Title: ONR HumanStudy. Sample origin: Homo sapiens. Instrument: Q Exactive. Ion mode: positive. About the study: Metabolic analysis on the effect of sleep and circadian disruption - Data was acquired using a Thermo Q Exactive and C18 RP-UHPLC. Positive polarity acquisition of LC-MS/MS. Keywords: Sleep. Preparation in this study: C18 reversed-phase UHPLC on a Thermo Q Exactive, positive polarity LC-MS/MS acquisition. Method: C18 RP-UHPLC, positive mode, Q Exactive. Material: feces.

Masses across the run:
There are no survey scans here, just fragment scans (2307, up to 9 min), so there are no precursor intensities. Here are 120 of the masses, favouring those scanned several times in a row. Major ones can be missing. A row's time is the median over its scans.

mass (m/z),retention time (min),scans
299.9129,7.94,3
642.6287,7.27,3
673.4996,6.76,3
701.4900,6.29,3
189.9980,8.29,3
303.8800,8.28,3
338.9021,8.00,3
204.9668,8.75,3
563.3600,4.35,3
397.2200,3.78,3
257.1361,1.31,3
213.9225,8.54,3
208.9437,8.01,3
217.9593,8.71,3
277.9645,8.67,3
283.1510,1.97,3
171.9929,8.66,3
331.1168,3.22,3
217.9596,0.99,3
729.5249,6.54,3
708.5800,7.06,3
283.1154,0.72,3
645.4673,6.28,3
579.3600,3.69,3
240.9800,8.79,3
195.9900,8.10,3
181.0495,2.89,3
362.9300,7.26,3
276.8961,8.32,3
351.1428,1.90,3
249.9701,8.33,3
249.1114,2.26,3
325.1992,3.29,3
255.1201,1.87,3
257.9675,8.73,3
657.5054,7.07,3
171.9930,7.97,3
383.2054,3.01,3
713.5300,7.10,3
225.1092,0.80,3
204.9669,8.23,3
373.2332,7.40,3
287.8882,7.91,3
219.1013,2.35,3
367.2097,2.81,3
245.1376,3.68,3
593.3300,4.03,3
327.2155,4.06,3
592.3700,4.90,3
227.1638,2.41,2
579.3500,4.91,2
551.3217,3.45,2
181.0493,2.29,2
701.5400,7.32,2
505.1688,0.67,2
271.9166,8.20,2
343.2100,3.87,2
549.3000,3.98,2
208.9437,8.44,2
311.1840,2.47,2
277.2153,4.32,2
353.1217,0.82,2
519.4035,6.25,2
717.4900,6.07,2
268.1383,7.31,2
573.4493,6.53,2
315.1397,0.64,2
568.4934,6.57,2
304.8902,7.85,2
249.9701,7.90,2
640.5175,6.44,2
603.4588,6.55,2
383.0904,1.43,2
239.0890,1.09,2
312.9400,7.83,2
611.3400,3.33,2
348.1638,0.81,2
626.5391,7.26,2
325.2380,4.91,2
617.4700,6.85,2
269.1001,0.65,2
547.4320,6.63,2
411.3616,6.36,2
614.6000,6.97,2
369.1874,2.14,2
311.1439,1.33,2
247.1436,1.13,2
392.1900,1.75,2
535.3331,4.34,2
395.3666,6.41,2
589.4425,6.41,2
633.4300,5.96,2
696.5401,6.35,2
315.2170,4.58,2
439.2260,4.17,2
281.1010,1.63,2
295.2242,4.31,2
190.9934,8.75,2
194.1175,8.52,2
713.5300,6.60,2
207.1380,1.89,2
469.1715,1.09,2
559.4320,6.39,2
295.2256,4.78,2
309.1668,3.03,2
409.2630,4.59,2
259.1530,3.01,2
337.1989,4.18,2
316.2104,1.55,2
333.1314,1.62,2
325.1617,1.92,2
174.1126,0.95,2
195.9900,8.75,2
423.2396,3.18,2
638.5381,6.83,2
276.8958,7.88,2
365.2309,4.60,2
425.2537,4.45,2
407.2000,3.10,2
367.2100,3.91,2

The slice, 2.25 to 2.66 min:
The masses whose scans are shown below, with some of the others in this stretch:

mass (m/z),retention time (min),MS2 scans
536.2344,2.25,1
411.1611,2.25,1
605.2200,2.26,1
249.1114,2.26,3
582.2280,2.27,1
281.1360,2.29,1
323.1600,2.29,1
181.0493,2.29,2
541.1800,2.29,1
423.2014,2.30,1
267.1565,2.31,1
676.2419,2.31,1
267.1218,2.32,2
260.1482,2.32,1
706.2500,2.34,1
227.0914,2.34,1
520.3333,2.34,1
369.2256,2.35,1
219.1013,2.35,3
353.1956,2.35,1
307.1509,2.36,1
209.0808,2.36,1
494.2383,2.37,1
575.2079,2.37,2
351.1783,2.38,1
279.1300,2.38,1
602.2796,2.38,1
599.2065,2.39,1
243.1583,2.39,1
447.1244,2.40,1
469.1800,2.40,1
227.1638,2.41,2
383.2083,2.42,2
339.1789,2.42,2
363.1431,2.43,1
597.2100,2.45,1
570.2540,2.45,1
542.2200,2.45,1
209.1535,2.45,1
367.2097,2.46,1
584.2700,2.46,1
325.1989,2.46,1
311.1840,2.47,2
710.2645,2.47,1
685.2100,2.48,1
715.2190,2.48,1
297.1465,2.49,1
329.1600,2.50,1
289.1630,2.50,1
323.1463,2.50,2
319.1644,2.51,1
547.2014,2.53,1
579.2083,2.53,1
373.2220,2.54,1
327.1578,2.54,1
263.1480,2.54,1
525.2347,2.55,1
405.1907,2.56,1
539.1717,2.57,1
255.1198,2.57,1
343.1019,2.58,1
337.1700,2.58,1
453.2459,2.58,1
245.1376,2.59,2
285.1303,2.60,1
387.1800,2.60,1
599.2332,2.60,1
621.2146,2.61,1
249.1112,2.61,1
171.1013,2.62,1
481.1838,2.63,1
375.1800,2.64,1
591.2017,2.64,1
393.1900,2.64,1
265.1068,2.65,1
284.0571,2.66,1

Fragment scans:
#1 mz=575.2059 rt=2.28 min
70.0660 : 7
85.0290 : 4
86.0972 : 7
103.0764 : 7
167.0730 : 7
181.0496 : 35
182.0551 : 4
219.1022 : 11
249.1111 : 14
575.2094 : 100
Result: By mass alone: 103.0764 C5H11O2+, 86.0972 C5H12N+, 85.0290 C4H5O2+, 70.0660 C4H8N+. Commonly read as 86.0972 (leucine or isoleucine immonium), 70.0660 (proline immonium), though other structures fit.

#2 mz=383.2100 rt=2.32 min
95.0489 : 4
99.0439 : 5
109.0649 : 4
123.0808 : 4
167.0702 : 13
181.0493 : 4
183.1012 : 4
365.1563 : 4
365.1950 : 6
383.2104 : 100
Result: No confident match or formula.

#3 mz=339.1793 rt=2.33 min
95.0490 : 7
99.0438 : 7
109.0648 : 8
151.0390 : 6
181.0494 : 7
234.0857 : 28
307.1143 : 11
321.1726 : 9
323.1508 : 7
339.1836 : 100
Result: Unassigned.

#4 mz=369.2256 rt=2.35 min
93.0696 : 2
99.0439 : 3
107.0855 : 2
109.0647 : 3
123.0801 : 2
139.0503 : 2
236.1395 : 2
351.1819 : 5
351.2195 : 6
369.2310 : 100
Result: By mass alone: 107.0855 C8H11+, 93.0696 C7H9+.

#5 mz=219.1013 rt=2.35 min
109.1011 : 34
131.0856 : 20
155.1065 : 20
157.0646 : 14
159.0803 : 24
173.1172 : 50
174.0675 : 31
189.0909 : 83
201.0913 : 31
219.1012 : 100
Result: Composition C13H15O3+; not identified further. Confidence 1.00.
Peaks:
  219.1012 precursor
  201.0913 C13H13O2+
  189.0909 C12H13O2+
  159.0803 C11H11O+
  157.0646 C11H9O+
  131.0856 C10H11+

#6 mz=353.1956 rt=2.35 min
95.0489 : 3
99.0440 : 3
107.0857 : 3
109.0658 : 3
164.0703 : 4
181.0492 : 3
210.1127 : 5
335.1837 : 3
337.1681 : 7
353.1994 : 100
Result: Mass differences fit H2O to 335.1837. By mass alone: 109.0658 C7H9O+, 107.0857 C8H11+.

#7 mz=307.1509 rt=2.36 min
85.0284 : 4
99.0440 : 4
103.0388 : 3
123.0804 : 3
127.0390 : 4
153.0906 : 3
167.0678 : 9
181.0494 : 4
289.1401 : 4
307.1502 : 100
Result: C15H24NaO5+; most likely C15H24O5 as [M+Na]+. No structure assigned. Confidence 0.78.
Peaks:
  307.1502 precursor
  289.1401 C15H22NaO4+
  181.0494 C9H9O4+
  167.0678 C7H12NaO3+
  153.0906 C9H13O2+
  127.0390 C6H7O3+
  103.0388 C4H7O3+
  99.0440 C5H7O2+
  85.0284 C4H5O2+

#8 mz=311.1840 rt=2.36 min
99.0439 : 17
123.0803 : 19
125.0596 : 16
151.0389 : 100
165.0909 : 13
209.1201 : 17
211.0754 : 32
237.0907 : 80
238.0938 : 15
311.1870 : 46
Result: Ion formula probably C17H27O5+. This spectrum alone may not be enough to confirm it. Confidence 0.59.
Peaks:
  311.1870 precursor
  165.0909 C10H13O2+
  151.0389 C8H7O3+
  125.0596 C7H9O2+
  99.0439 C5H7O2+

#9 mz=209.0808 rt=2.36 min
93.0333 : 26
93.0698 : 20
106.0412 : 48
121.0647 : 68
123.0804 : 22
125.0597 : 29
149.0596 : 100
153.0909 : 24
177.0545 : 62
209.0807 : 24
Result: Composition C11H13O4+; not identified further. Confidence 1.00.
Peaks:
  209.0807 precursor
  177.0545 C10H9O3+
  153.0909 C9H13O2+
  149.0596 C9H9O2+
  125.0597 C7H9O2+
  121.0647 C8H9O+
  93.0698 C7H9+
  93.0333 C6H5O+

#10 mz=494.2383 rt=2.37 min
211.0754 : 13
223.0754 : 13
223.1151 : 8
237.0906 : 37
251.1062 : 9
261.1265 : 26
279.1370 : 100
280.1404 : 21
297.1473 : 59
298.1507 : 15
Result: Composition C25H36NO9+; not identified further. Confidence 1.00.
Peaks:
  297.1473 C19H21O3+
  261.1265 C19H17O+
  251.1062 C17H15O2+
  237.0906 C16H13O2+
  223.0754 C15H11O2+
  211.0754 C14H11O2+

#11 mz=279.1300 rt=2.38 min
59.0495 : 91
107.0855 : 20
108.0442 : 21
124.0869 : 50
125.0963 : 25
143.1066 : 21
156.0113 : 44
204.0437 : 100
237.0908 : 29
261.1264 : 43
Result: By mass alone: 107.0855 C8H11+, 59.0495 C3H7O+.

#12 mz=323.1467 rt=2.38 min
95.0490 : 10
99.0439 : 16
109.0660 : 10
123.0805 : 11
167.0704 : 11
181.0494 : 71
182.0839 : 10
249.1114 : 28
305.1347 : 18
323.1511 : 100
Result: Tentative formulas, best first: C15H24NaO6+, score 0.14. Mass differences fit H2O to 305.1347. By mass alone: 109.0660 C7H9O+.

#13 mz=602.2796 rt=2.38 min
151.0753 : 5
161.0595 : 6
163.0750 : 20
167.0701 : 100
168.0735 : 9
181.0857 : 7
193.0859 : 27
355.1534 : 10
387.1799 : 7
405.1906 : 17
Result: Tentatively COc1cc(CC(CO)C(COC2OC(CO)C(O)C(O)C2O)Cc2cc(OC)c(O)c(OC)c2)cc(OC)c1O or a related isomer (C28H40O13, [M+NH4]+). Confidence 0.51.
Chance of each structure for C28H40O13 [M+NH4]+:
  COc1cc(CC(CO)C(COC2OC(CO)C(O)C(O)C2O)Cc2cc(OC)c(O)c(OC)c2)cc(OC)c1O, p=0.23
  COCC(Cc1cc(OC)c(O)c(OC)c1)C(COC1OC(CO)C(O)C(O)C1O)Cc1cc(O)c(O)c(OC)c1, p=0.04
  COc1cc(CC(CO)C(CO)Cc2cc(OC)c(OC3OC(CO)C(O)C(O)C3O)c(OC)c2)cc(OC)c1O, p=0.03
  none of these, p=0.70
Peaks:
  405.1906 C22H29O7+
  193.0859 C11H13O3+
  181.0857 C10H13O3+
  167.0701 C9H11O3+
  163.0750 C10H11O2+
  161.0595 C10H9O2+
  151.0753 C9H11O2+

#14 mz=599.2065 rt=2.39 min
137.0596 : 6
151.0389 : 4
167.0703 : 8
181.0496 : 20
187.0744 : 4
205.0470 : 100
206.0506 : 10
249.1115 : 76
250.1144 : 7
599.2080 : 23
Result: C29H36NaO12+; most likely C29H36O12 as [M+Na]+. No structure assigned. Confidence 0.71.
Peaks:
  599.2080 precursor
  205.0470 C9H10NaO4+
  181.0496 C9H9O4+
  167.0703 C9H11O3+
  151.0389 C8H7O3+
  137.0596 C8H9O2+

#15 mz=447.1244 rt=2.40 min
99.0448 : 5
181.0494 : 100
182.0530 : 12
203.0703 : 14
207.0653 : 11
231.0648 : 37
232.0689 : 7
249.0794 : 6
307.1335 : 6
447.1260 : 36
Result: By mass alone: 99.0448 C5H7O2+.

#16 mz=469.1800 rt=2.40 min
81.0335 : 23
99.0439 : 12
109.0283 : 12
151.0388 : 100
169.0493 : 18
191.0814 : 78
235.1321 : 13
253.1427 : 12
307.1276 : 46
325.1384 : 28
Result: Tentative formulas, best first: C21H29N2O10+, score 0.43. Mass differences fit C6H10O5 to 307.1276.

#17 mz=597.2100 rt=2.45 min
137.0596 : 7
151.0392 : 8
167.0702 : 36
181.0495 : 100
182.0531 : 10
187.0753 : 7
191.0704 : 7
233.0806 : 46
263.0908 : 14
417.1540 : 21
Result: Tentatively COc1cc(C(=O)C2COC(c3cc(OC)c(OC4OC(CO)C(O)C(O)C4O)c(OC)c3)C2CO)cc(OC)c1O or a related isomer (C28H36O14, [M+H]+). Confidence 0.51.
Peaks:
  417.1540 C22H25O8+
  263.0908 C14H15O5+
  233.0806 C13H13O4+
  191.0704 C11H11O3+
  187.0753 C12H11O2+
  181.0495 C9H9O4+
  167.0702 C9H11O3+
  151.0392 C8H7O3+
  137.0596 C8H9O2+

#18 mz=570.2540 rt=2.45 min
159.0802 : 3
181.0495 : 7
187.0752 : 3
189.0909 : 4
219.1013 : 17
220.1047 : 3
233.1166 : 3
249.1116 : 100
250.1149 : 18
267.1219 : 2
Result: C27H40NO12+; most likely C27H36O12 as [M+NH4]+. No structure assigned. Confidence 1.00.
Peaks:
  249.1116 C14H17O4+
  219.1013 C13H15O3+
  189.0909 C12H13O2+
  181.0495 C9H9O4+

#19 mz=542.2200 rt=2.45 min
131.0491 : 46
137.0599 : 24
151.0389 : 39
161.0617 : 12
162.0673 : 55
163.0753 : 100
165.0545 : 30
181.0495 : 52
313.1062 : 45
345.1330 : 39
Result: Tentatively COc1cc(C2Oc3cc(CCCO)cc(OC4OC(CO)C(O)C(O)C4O)c3OC2CO)ccc1O or a related isomer (C25H32O12, [M+NH4]+). Confidence 0.50.
Chance of each structure for C25H32O12 [M+NH4]+:
  COc1cc(C2Oc3cc(CCCO)cc(OC4OC(CO)C(O)C(O)C4O)c3OC2CO)ccc1O, p=0.23
  COc1cc(C2Oc3cc(CCCO)cc(O)c3OC2CO)ccc1OC1OC(CO)C(O)C(O)C1O, p=0.04
  none of these, p=0.73
Peaks:
  345.1330 C19H21O6+
  181.0495 C9H9O4+
  165.0545 C9H9O3+
  163.0753 C10H11O2+
  151.0389 C8H7O3+
  137.0599 C8H9O2+
  131.0491 C9H7O+

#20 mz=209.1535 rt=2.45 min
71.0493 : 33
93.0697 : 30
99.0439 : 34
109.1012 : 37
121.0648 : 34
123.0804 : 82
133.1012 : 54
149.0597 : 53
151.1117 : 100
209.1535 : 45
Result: C13H21O2+; most likely C13H20O2 as [M+H]+. No structure assigned. Confidence 0.77.
Chance of each structure for C13H20O2 [M+H]+:
  CC(=O)C=CC12OC1(C)CCCC2(C)C, p=0.11
  3,5,5-trimethyl-4-(3-oxobutyl)cyclohex-2-en-1-one, CC(=O)CCC1C(C)=CC(=O)CC1(C)C, p=0.09
  none of these, p=0.80
Peaks:
  209.1535 precursor
  151.1117 C10H15O+
  133.1012 C10H13+
  121.0648 C8H9O+
  109.1012 C8H13+
  99.0439 C5H7O2+
  93.0697 C7H9+
  71.0493 C4H7O+

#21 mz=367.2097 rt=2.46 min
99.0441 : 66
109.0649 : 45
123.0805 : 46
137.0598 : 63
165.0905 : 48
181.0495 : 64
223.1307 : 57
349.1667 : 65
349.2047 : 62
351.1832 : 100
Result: No confident match or formula.

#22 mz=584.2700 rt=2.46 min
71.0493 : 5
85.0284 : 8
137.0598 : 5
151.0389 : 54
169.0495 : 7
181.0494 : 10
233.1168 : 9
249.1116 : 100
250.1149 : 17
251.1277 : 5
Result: Ion formula probably C28H42NO12+. Confidence 0.51.
Peaks:
  251.1277 C14H19O4+
  249.1116 C14H17O4+
  233.1168 C14H17O3+
  181.0494 C9H9O4+
  169.0495 C8H9O4+
  151.0389 C8H7O3+
  137.0598 C8H9O2+
  85.0284 C4H5O2+
  71.0493 C4H7O+

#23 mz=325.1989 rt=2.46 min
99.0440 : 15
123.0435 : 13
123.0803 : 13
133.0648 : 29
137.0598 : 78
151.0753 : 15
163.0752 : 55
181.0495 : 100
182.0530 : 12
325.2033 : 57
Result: C18H29O5+; most likely C18H28O5 as [M+H]+. No structure assigned. A better scan would help confirm this. Confidence 0.82.
Peaks:
  325.2033 precursor
  181.0495 C9H9O4+
  163.0752 C10H11O2+
  151.0753 C9H11O2+
  137.0598 C8H9O2+
  133.0648 C9H9O+
  123.0435 C7H7O2+
  99.0440 C5H7O2+

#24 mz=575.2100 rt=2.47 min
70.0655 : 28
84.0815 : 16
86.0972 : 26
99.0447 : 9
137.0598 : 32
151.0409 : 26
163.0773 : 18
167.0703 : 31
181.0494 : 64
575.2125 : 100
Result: Elutes with scan 18, and the two masses fit one molecule, C27H36O12, as [M+NH4]+ there and [M+Na]+ here. Going by this scan only: By mass alone: 86.0972 C5H12N+, 84.0815 C5H10N+, 70.0655 C4H8N+. Commonly read as 86.0972 (leucine or isoleucine immonium), 84.0815 (lysine or pipecolate immonium), 70.0655 (proline immonium), though other structures fit.

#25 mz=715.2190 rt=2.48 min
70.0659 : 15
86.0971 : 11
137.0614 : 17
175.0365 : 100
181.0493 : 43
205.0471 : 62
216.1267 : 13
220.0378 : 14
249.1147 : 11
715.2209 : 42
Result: By mass alone: 86.0971 C5H12N+, 70.0659 C4H8N+.

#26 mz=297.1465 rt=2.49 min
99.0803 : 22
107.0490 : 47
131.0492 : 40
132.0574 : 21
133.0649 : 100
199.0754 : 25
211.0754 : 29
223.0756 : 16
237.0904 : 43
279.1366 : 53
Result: C19H21O3+; most likely C19H20O3 as [M+H]+. No structure assigned. A better scan would help confirm this. Confidence 0.71.
Chance of each structure for C19H20O3 [M+H]+:
  acerogenin C, O=C1CCCCc2ccc(O)c(c2)Oc2ccc(cc2)CC1, p=0.07
  Acerogenin L, O=C1CCCCc2ccc(cc2)Oc2cc(ccc2O)CC1, p=0.05
  none of these, p=0.88
Peaks:
  279.1366 C19H19O2+
  237.0904 C16H13O2+
  223.0756 C15H11O2+
  211.0754 C14H11O2+
  199.0754 C13H11O2+
  133.0649 C9H9O+
  131.0492 C9H7O+
  107.0490 C7H7O+
  99.0803 C6H11O+

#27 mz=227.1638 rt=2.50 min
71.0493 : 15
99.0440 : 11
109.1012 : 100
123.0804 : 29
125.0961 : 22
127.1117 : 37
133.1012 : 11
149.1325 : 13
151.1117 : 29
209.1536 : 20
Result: C13H23O3+; most likely C13H22O3 as [M+H]+. No structure assigned. Confidence 0.89.
Chance of each structure for C13H22O3 [M+H]+:
  6,6-dimethyl-2,5,10-undecanetrione, CC(=O)CCCC(C)(C)C(=O)CCC(C)=O, p=0.19
  none of these, p=0.81
Peaks:
  209.1536 C13H21O2+
  151.1117 C10H15O+
  149.1325 C11H17+
  133.1012 C10H13+
  127.1117 C8H15O+
  109.1012 C8H13+
  99.0440 C5H7O2+
  71.0493 C4H7O+

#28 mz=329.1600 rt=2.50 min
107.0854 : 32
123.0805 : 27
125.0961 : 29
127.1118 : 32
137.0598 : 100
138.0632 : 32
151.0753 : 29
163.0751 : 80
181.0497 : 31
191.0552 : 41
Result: Ion formula probably C16H25O7+. A better scan would help confirm this. Confidence 0.77.
Peaks:
  191.0552 C7H11O6+
  181.0497 C9H9O4+
  163.0751 C10H11O2+
  151.0753 C9H11O2+
  137.0598 C8H9O2+
  127.1118 C8H15O+
  107.0854 C8H11+

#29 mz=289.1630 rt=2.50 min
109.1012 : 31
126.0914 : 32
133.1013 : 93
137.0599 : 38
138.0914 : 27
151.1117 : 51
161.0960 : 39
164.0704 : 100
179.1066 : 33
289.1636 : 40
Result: Composition C14H25O6+; not identified further. Confidence 0.95.
Peaks:
  289.1636 precursor
  179.1066 C11H15O2+
  161.0960 C11H13O+
  151.1117 C10H15O+
  137.0599 C8H9O2+
  133.1013 C10H13+
  109.1012 C8H13+

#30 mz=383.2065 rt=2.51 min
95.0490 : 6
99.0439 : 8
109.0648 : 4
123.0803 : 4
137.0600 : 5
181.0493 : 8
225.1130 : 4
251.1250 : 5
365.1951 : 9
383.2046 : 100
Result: Ion formula probably C18H32NaO7+. Confidence 0.57.
Peaks:
  383.2046 precursor
  365.1951 C18H30NaO6+
  251.1250 C12H20NaO4+
  225.1130 C12H17O4+
  181.0493 C9H9O4+
  137.0600 C8H9O2+
  109.0648 C7H9O+
  99.0439 C5H7O2+
  95.0490 C6H7O+

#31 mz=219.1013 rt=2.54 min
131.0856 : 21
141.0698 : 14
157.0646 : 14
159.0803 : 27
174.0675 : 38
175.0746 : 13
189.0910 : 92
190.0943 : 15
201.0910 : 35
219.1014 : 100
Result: Composition C13H15O3+; not identified further. Confidence 1.00.
Peaks:
  219.1014 precursor
  201.0910 C13H13O2+
  189.0910 C12H13O2+
  175.0746 C11H11O2+
  159.0803 C11H11O+
  157.0646 C11H9O+
  141.0698 C11H9+
  131.0856 C10H11+

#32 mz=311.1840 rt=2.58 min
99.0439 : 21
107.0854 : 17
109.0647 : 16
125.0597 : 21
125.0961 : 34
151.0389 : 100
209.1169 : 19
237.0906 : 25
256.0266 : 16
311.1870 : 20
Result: Ion formula probably C20H24NO2+. What was isolated is the M+1 isotope of that ion. Confidence 0.51.

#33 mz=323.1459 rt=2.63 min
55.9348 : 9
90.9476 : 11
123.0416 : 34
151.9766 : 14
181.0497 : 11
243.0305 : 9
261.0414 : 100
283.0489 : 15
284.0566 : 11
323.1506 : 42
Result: C15H24NaO6+; most likely C15H24O6 as [M+Na]+. No structure assigned. Some main peaks are unassigned, so the spectrum may be mixed.

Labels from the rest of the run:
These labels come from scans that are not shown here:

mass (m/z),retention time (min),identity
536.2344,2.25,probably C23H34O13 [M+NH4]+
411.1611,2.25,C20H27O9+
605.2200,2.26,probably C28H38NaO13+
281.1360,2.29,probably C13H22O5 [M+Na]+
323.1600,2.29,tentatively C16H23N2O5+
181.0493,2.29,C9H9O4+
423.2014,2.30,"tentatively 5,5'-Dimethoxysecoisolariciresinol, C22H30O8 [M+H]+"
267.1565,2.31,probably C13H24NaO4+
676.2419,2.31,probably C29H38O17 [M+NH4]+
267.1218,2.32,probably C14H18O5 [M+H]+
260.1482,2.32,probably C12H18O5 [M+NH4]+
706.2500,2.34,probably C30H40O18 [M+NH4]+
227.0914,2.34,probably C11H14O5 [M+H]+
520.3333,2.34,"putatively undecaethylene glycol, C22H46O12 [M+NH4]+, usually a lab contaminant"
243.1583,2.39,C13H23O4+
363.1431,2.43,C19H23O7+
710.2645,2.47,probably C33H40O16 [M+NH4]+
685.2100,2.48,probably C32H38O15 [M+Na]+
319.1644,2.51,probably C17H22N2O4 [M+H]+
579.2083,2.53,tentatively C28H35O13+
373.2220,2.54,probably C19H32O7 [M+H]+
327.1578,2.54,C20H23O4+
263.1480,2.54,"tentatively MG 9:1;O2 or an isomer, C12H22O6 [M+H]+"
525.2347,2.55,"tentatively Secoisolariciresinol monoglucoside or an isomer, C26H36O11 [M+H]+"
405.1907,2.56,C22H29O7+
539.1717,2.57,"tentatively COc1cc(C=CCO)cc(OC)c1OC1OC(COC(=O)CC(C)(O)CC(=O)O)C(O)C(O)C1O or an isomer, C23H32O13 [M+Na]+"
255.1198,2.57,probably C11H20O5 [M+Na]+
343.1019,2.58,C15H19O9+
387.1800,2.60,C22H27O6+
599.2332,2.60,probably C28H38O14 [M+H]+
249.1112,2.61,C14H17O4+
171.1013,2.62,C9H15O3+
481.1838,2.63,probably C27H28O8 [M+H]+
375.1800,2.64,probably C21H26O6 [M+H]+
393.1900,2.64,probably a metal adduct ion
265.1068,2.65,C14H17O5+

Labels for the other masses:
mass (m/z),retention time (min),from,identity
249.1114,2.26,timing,probably [M+H-H2O]+ of the molecule that gives 267.1218 (C14H18O5)
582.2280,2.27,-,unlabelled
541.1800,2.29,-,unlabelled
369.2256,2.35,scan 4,unlabelled
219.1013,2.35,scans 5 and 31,C13H15O3+
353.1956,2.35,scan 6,unlabelled
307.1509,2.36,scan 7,probably C15H24O5 [M+Na]+
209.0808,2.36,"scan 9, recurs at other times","C11H13O4+ (perhaps background, or a peak's tail)"
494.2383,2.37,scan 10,C25H36NO9+
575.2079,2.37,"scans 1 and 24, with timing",probably [M+Na]+ of the molecule that gives 570.2540 (C27H36O12)
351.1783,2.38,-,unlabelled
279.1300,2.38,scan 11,unlabelled
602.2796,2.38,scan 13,"tentatively COc1cc(CC(CO)C(COC2OC(CO)C(O)C(O)C2O)Cc2cc(OC)c(O)c(OC)c2)cc(OC)c1O or an isomer, C28H40O13 [M+NH4]+"
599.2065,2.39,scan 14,probably C29H36O12 [M+Na]+
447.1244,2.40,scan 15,unlabelled
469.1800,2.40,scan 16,unlabelled
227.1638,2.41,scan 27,probably C13H22O3 [M+H]+
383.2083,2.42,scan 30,tentatively C18H32NaO7+
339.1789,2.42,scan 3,unlabelled
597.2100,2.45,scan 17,"tentatively COc1cc(C(=O)C2COC(c3cc(OC)c(OC4OC(CO)C(O)C(O)C4O)c(OC)c3)C2CO)cc(OC)c1O or an isomer, C28H36O14 [M+H]+"
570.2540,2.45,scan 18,probably C27H36O12 [M+NH4]+
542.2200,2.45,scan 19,"tentatively COc1cc(C2Oc3cc(CCCO)cc(OC4OC(CO)C(O)C(O)C4O)c3OC2CO)ccc1O or an isomer, C25H32O12 [M+NH4]+"
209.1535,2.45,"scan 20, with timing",probably [M+H-H2O]+ of the molecule that gives 227.1638 (C13H22O3)
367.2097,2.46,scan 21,unlabelled
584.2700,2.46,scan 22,tentatively C28H42NO12+
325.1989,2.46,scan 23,probably C18H28O5 [M+H]+
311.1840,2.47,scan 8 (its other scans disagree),tentatively C17H27O5+
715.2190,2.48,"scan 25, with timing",probably [M+Na]+ of the molecule that gives 710.2645 (C33H40O16)
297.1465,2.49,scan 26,probably C19H20O3 [M+H]+
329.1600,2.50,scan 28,tentatively C16H25O7+
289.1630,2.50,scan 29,C14H25O6+
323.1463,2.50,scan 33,probably C15H24O6 [M+Na]+ (the spectrum may be mixed)
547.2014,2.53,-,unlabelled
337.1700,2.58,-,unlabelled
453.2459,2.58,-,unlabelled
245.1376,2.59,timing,probably [M+H-H2O]+ of the molecule that gives 263.1480 (tentatively MG 9:1;O2 or an isomer)
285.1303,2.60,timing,probably [M+Na]+ of the molecule that gives 263.1480 (tentatively MG 9:1;O2 or an isomer)
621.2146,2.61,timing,probably [M+Na]+ of the molecule that gives 599.2332 (C28H38O14)
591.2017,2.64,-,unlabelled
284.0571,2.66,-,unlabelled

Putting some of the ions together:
- At 2.32 min, 2 masses probably come from one molecule, C14H18O5: 267.1218 [M+H]+ and 249.1114 [M+H-H2O]+.
- At 2.41 min, 2 masses probably come from one molecule, C13H22O3: 227.1638 [M+H]+ and 209.1535 [M+H-H2O]+.
- At 2.45 min, 2 masses probably come from one molecule, C27H36O12: 570.2540 [M+NH4]+ and 575.2079 [M+Na]+.
- At 2.47 min, 2 masses probably come from one molecule, C33H40O16: 710.2645 [M+NH4]+ and 715.2190 [M+Na]+.
- At 2.54 min, 3 masses probably come from one molecule, tentatively MG 9:1;O2 or an isomer (C12H22O6): 263.1480 [M+H]+, 285.1303 [M+Na]+ and 245.1376 [M+H-H2O]+.
- At 2.60 min, 2 masses probably come from one molecule, C28H38O14: 599.2332 [M+H]+ and 621.2146 [M+Na]+.